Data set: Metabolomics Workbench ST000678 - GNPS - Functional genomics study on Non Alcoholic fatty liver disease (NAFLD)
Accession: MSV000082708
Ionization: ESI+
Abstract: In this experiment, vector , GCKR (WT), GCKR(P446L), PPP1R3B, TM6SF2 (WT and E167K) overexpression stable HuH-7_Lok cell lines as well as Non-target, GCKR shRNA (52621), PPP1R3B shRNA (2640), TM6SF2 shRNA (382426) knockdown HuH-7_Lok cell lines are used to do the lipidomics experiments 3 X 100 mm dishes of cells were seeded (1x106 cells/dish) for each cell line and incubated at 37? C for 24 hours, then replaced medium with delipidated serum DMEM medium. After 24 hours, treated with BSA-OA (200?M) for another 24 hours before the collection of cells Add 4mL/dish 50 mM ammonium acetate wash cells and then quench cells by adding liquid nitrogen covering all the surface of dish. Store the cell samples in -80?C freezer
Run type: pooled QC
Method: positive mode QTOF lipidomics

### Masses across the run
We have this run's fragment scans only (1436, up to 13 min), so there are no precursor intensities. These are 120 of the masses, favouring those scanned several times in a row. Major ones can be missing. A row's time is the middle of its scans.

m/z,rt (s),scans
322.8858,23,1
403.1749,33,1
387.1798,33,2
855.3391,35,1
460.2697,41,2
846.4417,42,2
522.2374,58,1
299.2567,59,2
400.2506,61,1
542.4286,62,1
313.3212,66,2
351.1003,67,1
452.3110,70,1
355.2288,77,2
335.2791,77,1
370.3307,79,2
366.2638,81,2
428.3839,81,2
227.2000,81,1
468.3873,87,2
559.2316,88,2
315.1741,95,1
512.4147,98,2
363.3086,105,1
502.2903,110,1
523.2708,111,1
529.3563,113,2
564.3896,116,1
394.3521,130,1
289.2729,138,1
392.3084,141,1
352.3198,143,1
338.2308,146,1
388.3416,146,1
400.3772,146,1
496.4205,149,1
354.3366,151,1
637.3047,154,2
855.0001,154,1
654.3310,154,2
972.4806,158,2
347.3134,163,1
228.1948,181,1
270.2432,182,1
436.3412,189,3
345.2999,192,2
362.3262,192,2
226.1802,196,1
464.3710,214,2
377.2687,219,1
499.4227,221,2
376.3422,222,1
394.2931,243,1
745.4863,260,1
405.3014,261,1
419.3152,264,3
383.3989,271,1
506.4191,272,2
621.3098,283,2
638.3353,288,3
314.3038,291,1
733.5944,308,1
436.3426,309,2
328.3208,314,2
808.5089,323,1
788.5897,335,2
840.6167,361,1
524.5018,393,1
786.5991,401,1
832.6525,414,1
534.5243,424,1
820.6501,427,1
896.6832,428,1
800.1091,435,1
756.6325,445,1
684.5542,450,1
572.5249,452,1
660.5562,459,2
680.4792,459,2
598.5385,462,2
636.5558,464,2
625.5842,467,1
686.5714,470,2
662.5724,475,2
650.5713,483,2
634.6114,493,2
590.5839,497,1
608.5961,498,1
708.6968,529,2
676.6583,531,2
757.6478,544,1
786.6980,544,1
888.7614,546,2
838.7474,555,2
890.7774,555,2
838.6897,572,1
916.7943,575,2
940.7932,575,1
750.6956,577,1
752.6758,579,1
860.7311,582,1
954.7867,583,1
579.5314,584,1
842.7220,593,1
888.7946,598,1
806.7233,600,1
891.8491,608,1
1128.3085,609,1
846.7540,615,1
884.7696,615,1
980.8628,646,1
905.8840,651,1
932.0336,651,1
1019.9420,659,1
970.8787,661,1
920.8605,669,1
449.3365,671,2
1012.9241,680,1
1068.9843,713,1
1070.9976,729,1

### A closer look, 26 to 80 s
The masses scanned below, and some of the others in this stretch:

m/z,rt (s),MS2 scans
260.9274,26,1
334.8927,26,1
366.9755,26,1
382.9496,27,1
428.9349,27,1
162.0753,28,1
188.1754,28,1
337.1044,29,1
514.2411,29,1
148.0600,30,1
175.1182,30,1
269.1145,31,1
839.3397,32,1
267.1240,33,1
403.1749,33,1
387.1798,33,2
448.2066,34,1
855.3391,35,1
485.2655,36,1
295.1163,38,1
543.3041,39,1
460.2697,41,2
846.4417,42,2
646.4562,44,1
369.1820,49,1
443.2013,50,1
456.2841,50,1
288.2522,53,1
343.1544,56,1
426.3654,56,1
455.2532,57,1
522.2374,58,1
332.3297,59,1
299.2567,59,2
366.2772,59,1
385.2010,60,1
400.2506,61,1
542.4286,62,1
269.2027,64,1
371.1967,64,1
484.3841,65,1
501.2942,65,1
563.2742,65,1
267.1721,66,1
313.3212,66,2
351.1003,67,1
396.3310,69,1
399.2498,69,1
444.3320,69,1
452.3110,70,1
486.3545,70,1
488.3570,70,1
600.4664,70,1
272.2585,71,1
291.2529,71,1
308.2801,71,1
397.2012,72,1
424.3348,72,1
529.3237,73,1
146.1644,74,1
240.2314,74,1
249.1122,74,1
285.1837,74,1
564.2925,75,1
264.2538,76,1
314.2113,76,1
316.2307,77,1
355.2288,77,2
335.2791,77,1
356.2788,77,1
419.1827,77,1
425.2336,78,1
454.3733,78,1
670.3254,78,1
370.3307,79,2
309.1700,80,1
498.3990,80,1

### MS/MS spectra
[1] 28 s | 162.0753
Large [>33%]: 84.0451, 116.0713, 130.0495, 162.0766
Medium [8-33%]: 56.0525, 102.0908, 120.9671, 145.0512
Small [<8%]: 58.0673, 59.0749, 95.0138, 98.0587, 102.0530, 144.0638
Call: Putatively Glutamic acid gamma methyl ester (C6H11NO4, [M+H]+): C(CC(=O)OC)C(N)C(=O)O.
Annotated peaks:
  162.0766 C6H12NO4+ precursor
  130.0495 C5H8NO3+ loss of CH4O
  116.0713 C5H10NO2+ loss of CH2O2
  84.0451 C4H6NO+ loss of C2H6O3

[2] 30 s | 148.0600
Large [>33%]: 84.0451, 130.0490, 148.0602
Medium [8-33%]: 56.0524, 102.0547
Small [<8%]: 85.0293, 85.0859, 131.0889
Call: [M+H]+ of C5H9NO4: glutamic acid, NC(CCC(=O)O)C(=O)O. Likely class: Carboxylic acids and derivatives.
Annotated peaks:
  148.0602 C5H10NO4+ precursor
  130.0490 C5H8NO3+ loss of H2O
  102.0547 C4H8NO2+ loss of CH2O2
  84.0451 C4H6NO+ loss of CH2O2 + H2O
Chance of each structure for C5H9NO4 [M+H]+:
  glutamic acid, NC(CCC(=O)O)C(=O)O (93%)
  something else (7%)

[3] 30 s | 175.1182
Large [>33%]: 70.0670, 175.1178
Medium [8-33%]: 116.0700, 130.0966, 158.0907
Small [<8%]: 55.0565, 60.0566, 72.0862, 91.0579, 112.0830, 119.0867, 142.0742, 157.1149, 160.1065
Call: Composition C6H15N4O2+; not identified further. May be an in-source fragment.

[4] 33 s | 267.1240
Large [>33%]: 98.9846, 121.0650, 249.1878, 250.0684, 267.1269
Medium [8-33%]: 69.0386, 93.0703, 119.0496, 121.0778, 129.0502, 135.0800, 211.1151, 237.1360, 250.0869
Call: By mass alone: 93.0703 C7H9+.

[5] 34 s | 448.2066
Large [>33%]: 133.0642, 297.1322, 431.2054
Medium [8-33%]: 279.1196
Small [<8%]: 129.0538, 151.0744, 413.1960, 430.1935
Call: Formula candidates: C22H30N3O7+, score 0.63. The first would be C22H29N3O7 as [M+H]+. If C22H30N3O7+: assigned product ions: 297.1322 C15H21O6+, 279.1196 C10H19N2O7+, 151.0744 C9H11O2+, 133.0642 C9H9O+.

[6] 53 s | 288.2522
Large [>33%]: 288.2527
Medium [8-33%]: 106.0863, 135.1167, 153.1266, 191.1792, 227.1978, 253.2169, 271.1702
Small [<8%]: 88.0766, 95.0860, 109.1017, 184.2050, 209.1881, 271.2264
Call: Composition C16H34NO3+; not identified further. Likely class: Fatty Acyls.
Annotated peaks:
  288.2527 C16H34NO3+ precursor
  271.2264 C16H31O3+ loss of NH3
  253.2169 C16H29O2+ loss of H2O + NH3
  191.1792 C14H23+
  184.2050 C12H26N+ loss of C4H8O3
  153.1266 C10H17O+
  135.1167 C10H15+
  109.1017 C8H13+
  106.0863 C4H12NO2+ loss of C12H22O
  95.0860 C7H11+
  88.0766 C4H10NO+

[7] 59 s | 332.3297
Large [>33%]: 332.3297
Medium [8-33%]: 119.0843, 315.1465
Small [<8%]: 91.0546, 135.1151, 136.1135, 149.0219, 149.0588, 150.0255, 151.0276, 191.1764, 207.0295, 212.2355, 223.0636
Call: [M]+ of C23H42N; a weak lead is dodecyl-[(4-ethylphenyl)methyl]-dimethylazanium, CCCCCCCCCCCC[N+](C)(C)Cc1ccc(CC)cc1 or something close to it.

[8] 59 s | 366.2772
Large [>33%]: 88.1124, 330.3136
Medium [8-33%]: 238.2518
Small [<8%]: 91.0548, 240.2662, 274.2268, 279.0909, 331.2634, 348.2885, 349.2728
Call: By mass alone: 91.0548 C7H7+, 88.1124 C5H14N+.

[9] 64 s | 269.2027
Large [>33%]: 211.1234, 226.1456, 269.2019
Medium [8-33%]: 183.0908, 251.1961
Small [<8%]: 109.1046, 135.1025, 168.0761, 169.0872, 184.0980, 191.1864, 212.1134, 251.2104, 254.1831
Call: Ion C18H25N2+, likely [M+H]+ of C18H24N2; structure open.
Annotated peaks:
  269.2019 C18H25N2+ precursor
  226.1456 C15H18N2+•
  211.1234 C14H15N2+ loss of C4H10
  183.0908 C12H11N2+ loss of C6H14
Chance of each structure for C18H24N2 [M+H]+:
  4-N-phenyl-1-N,4-N-di(propan-2-yl)benzene-1,4-diamine, CC(C)Nc1ccc(N(c2ccccc2)C(C)C)cc1 (22%)
  N-propan-2-yl-4-[4-(propan-2-ylamino)phenyl]aniline, CC(C)Nc1ccc(-c2ccc(NC(C)C)cc2)cc1 (3%)
  something else (75%)

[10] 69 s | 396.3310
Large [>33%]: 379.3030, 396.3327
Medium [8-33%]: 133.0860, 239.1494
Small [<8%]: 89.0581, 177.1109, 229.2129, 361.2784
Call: [M+NH4]+ of C20H42O6; a weak lead is 2-[2-[2-[2-(2-decoxyethoxy)ethoxy]ethoxy]ethoxy]ethanol, CCCCCCCCCCOCCOCCOCCOCCOCCO or something close to it. Likely class: Organooxygen compounds.
Annotated peaks:
  396.3327 C20H46NO6+ precursor
  379.3030 C20H43O6+ loss of NH3
  239.1494 C10H23O6+ loss of C10H23N
  133.0860 C6H13O3+
Chance of each structure for C20H42O6 [M+NH4]+:
  2-[2-[2-[2-(2-decoxyethoxy)ethoxy]ethoxy]ethoxy]ethanol, CCCCCCCCCCOCCOCCOCCOCCOCCO (35%)
  CC(C)CCCCCCCOCCOCCOCCOCCOCCO (11%)
  CCCCCCC(C)CCOCCOCCOCCOCCOCCO (5%)
  CCCCC(C)CCCCOCCOCCOCCOCCOCCO (5%)
  CCCCCCCC(C)COCCOCCOCCOCCOCCO (5%)
  something else (39%)

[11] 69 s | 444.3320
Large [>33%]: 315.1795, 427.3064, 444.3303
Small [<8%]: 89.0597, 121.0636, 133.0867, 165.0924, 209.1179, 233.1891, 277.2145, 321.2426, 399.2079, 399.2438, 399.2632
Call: [M+NH4]+ of C24H42O6, probably CC(C)(C)CC(C)(C)c1ccc(OCCOCCOCCOCCOCCO)cc1. Likely class: Benzene and substituted derivatives.
Annotated peaks:
  444.3303 C24H46NO6+ precursor
  427.3064 C24H43O6+ loss of NH3
  315.1795 C16H27O6+ from *c1ccc(OCCOCCOCCOCCOCCO)cc1
  233.1891 C16H25O+ from *CCOc1ccc(C(C)(C)CC(C)(C)C)cc1
  209.1179 C12H17O3+
  121.0636 C8H9O+
Chance of each structure for C24H42O6 [M+NH4]+:
  CC(C)(C)CC(C)(C)c1ccc(OCCOCCOCCOCCOCCO)cc1 (73%)
  CCCCCC(C)(C)c1ccc(OCCOCCOCCOCCOCCO)cc1 (5%)
  something else (22%)

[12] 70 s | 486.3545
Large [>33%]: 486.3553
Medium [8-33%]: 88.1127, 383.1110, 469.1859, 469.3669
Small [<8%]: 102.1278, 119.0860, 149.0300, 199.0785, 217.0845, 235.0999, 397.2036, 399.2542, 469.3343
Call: By mass alone: 119.0860 C9H11+, 88.1127 C5H14N+.

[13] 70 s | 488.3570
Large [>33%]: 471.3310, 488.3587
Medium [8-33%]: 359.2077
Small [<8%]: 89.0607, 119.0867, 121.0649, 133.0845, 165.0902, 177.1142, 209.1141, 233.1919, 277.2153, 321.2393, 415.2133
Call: [M+NH4]+ of C26H46O7, probably CC(C)(C)CC(C)(C)c1ccc(OCCOCCOCCOCCOCCOCCO)cc1. Likely class: Benzene and substituted derivatives.
Annotated peaks:
  488.3587 C26H50NO7+ precursor
  471.3310 C26H47O7+ loss of NH3
  359.2077 C18H31O7+ from *c1ccc(OCCOCCOCCOCCOCCOCCO)cc1
  165.0902 C10H13O2+
  121.0649 C8H9O+
Chance of each structure for C26H46O7 [M+NH4]+:
  CC(C)(C)CC(C)(C)c1ccc(OCCOCCOCCOCCOCCOCCO)cc1 (77%)
  something else (23%)

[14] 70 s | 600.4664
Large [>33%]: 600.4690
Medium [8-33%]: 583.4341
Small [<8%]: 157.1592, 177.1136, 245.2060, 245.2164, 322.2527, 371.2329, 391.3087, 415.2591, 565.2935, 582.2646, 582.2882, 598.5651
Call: Ion formula probably C30H66NO10+.

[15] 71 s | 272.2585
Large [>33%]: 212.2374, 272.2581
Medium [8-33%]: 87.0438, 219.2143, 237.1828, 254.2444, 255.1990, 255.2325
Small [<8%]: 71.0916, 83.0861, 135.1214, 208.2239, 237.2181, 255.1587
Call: Ion C16H34NO2+, likely [M+H]+ of C16H33NO2; structure open. A better scan would help confirm this.
Annotated peaks:
  272.2581 C16H34NO2+ precursor
  255.2325 C16H31O2+ loss of NH3
  212.2374 C14H30N+ loss of C2H4O2
  87.0438 C4H7O2+ loss of C12H27N
  83.0861 C6H11+ loss of C10H23NO2

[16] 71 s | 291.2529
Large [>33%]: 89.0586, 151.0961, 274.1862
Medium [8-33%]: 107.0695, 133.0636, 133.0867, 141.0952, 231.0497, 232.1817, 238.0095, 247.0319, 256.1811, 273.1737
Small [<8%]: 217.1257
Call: By mass alone: 107.0695 C4H11O3+, 89.0586 C4H9O2+. Commonly read as 89.0586 (polyethylene glycol unit), though other structures fit.

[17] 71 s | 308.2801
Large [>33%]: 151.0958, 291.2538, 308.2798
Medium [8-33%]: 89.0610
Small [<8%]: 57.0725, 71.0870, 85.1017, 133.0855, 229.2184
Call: Ion formula probably C16H38NO4+.
Annotated peaks:
  308.2798 C16H38NO4+ precursor
  291.2538 C16H35O4+ loss of NH3
  151.0958 C6H15O4+ loss of C10H23N
  85.1017 C6H13+
Chance of each structure for C16H34O4 [M+NH4]+:
  2-[2-(2-decoxyethoxy)ethoxy]ethanol, CCCCCCCCCCOCCOCCOCCO (20%)
  2-[2-[2-(3-methylnonoxy)ethoxy]ethoxy]ethanol, CCCCCCC(C)CCOCCOCCOCCO (4%)
  2-[2-[2-(8-methylnonoxy)ethoxy]ethoxy]ethanol, CC(C)CCCCCCCOCCOCCOCCO (4%)
  2-[2-[2-(2-methylnonoxy)ethoxy]ethoxy]ethanol, CCCCCCCC(C)COCCOCCOCCO (3%)
  something else (69%)

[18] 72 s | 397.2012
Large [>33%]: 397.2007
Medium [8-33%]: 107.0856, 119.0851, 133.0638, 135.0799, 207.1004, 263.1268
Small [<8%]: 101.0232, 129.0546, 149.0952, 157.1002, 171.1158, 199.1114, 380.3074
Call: Ion formula probably C24H29O5+.
Annotated peaks:
  397.2007 C24H29O5+ precursor
  263.1268 C15H19O4+ loss of C9H10O
  207.1004 C12H15O3+ loss of C12H14O2
  199.1114 C14H15O+ loss of C10H14O4
  171.1158 C13H15+
  157.1002 C12H13+
  149.0952 C10H13O+
  135.0799 C9H11O+
  133.0638 C9H9O+
  129.0546 C6H9O3+
  119.0851 C9H11+
  107.0856 C8H11+
  101.0232 C4H5O3+
Chance of each structure for C24H30O6 [M+H-H2O]+:
  Dimethyldibenzylidene sorbitol, Cc1ccc(C2OC3COC(c4ccc(C)c(C)c4)OC3C(C(O)CO)O2)cc1C (10%)
  Cc1cc(C)cc(C2OC3COC(c4cc(C)cc(C)c4)OC3C(C(O)CO)O2)c1 (3%)
  something else (87%)

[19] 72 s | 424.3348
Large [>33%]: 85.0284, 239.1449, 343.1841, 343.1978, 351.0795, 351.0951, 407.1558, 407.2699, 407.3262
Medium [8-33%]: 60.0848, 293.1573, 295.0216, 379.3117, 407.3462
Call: Losses from the precursor: CH3NO to 379.3117. By mass alone: 85.0284 C4H5O2+.

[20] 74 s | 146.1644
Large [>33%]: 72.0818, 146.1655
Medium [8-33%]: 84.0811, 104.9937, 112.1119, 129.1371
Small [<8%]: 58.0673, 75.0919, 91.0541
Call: [M+H]+, C7H19N3, NCCCCNCCCN, spermidine [level 2]. Belongs to Organic nitrogen compounds / Organonitrogen compounds.
Annotated peaks:
  146.1655 C7H20N3+ precursor
  75.0919 C3H11N2+ loss of C4H9N
  72.0818 C4H10N+ from *CCCCN

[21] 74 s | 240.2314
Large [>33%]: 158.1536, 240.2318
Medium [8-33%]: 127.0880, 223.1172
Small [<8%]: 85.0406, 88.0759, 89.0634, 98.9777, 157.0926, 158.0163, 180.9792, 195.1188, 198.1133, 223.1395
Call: Ion C15H30NO+, likely [M+H]+ of C15H29NO; structure open.

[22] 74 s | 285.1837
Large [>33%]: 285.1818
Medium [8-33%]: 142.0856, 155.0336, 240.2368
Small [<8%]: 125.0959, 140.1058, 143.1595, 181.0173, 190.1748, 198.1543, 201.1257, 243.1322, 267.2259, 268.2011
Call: Not annotated.

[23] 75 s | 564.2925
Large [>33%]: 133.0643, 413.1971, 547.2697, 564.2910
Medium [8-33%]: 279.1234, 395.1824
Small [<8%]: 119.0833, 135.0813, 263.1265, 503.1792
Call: Ion C33H42NO7+, likely [M+NH4]+ of C33H38O7; structure open.
Annotated peaks:
  564.2910 C33H42NO7+ precursor
  547.2697 C33H39O7+ loss of NH3
  413.1971 C24H29O6+ loss of C9H13NO
  395.1824 C24H27O5+ loss of C9H15NO2
  279.1234 C15H19O5+
  133.0643 C9H9O+

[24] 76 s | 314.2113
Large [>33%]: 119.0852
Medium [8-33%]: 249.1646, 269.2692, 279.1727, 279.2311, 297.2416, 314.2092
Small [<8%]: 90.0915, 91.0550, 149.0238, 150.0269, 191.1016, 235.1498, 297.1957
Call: Ion formula probably C20H28NO2+. The call may need more than this one scan.
Annotated peaks:
  314.2092 C20H28NO2+ precursor
  279.1727 C20H23O+ loss of H2O + NH3
  249.1646 C19H21+
  119.0852 C9H11+ loss of C11H17NO2
  91.0550 C7H7+
  90.0915 C4H12NO+

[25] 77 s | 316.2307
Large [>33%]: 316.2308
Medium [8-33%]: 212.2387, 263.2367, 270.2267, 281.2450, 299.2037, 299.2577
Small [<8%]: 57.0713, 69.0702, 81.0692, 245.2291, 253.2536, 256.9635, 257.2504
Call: Ion formula probably C17H34NO2S+.

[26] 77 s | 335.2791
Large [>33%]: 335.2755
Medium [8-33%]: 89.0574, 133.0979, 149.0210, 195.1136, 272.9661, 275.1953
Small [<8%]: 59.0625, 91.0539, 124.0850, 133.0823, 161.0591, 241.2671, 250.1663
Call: Ion formula probably C18H39O5+. A better scan would help confirm this.

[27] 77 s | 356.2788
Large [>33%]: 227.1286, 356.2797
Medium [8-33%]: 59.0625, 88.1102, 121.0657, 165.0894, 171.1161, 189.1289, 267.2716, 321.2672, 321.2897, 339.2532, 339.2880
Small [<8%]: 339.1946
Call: Composition C20H38NO4+; not identified further. A better scan would help confirm this.
Annotated peaks:
  356.2797 C20H38NO4+ precursor
  339.2532 C20H35O4+ loss of NH3
  227.1286 C12H19O4+ loss of C8H19N
  171.1161 C13H15+
  121.0657 C8H9O+

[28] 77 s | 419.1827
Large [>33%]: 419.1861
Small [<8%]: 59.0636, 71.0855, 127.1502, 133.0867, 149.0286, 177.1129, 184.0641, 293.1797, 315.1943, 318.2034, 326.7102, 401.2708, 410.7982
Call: By mass alone: 133.0867 C6H13O3+, 71.0855 C5H11+. Commonly read as 133.0867 (polyethylene glycol unit), though other structures fit.

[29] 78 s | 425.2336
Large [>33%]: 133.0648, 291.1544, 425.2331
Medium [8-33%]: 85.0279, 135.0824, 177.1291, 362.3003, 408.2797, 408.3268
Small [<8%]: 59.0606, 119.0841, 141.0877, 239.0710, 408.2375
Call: By mass alone: 85.0279 C4H5O2+, 59.0606 C2H7N2+.

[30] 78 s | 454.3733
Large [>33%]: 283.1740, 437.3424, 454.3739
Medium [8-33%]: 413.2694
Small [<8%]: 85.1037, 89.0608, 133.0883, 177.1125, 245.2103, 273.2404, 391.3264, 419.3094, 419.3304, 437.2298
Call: Ion formula probably C23H52NO7+. A better scan would help confirm this.

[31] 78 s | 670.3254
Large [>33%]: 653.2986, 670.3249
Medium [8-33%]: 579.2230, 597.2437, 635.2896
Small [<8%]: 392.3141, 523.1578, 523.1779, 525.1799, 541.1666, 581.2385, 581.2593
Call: Losses from the precursor: NH3 to 653.2986, H2O + NH3 to 635.2896.

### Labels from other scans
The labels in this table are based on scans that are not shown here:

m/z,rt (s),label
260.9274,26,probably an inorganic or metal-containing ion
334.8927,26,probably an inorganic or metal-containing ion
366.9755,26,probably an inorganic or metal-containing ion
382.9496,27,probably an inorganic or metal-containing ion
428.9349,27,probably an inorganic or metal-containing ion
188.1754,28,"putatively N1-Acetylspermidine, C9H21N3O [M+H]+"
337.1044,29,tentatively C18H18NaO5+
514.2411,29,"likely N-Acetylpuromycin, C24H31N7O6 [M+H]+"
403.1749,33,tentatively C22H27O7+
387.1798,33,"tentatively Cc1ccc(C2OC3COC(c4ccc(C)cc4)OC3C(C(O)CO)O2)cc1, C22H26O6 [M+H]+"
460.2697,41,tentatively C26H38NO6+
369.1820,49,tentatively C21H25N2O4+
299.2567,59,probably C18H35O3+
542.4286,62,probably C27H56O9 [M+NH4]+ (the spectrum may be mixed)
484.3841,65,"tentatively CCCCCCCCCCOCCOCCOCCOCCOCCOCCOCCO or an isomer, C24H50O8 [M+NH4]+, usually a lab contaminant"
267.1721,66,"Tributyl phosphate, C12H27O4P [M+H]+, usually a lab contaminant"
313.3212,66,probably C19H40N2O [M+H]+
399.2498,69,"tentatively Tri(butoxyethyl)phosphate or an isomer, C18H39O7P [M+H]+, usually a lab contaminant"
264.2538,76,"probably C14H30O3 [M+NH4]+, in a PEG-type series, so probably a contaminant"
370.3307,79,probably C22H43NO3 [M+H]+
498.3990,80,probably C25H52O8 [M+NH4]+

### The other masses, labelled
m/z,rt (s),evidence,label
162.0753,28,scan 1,"putatively Glutamic acid gamma methyl ester, C6H11NO4 [M+H]+"
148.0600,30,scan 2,"glutamic acid, C5H9NO4 [M+H]+"
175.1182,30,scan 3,probably C6H15N4O2+
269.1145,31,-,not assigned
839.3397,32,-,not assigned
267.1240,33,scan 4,not assigned
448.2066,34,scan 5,not assigned
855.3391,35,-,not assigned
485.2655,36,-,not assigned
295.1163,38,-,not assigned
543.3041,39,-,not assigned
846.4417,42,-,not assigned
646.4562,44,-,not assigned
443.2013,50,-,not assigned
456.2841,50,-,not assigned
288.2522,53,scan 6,C16H34NO3+
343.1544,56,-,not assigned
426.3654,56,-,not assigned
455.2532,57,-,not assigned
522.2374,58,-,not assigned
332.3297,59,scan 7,"tentatively dodecyl-[(4-ethylphenyl)methyl]-dimethylazanium or an isomer, C23H42N [M]+, usually a lab contaminant"
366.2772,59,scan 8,not assigned
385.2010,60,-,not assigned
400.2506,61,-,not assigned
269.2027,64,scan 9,probably C18H24N2 [M+H]+
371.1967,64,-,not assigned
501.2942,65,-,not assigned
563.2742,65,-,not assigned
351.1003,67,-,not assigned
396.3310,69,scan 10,"tentatively 2-[2-[2-[2-(2-decoxyethoxy)ethoxy]ethoxy]ethoxy]ethanol or an isomer, C20H42O6 [M+NH4]+, usually a lab contaminant"
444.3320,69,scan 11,"likely CC(C)(C)CC(C)(C)c1ccc(OCCOCCOCCOCCOCCO)cc1, C24H42O6 [M+NH4]+, usually a lab contaminant"
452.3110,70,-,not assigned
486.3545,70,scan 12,not assigned
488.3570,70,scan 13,"likely CC(C)(C)CC(C)(C)c1ccc(OCCOCCOCCOCCOCCOCCO)cc1, C26H46O7 [M+NH4]+, usually a lab contaminant"
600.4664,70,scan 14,tentatively C30H66NO10+
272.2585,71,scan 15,probably C16H33NO2 [M+H]+
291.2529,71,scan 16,not assigned
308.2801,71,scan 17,"tentatively C16H38NO4+, in a PEG-type series, so probably a contaminant"
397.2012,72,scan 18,tentatively C24H29O5+
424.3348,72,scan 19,not assigned
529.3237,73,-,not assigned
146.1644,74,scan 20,"putatively spermidine, C7H19N3 [M+H]+"
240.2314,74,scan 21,probably C15H29NO [M+H]+
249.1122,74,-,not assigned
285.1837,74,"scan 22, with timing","probably [M+K]+ of the molecule that gives 264.2538 (C14H30O3), in a PEG-type series, so probably a contaminant"
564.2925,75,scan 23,probably C33H38O7 [M+NH4]+
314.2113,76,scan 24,tentatively C20H28NO2+
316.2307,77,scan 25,tentatively C17H34NO2S+
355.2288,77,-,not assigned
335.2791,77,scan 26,tentatively C18H39O5+
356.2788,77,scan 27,probably C20H38NO4+
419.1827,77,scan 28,not assigned
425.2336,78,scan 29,not assigned
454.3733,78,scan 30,tentatively C23H52NO7+
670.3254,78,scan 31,not assigned
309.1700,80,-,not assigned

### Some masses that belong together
- At 76 s, 2 masses probably come from one molecule, C14H30O3, in a PEG-type series, so probably a contaminant: 264.2538 [M+NH4]+ and 285.1837 [M+K]+.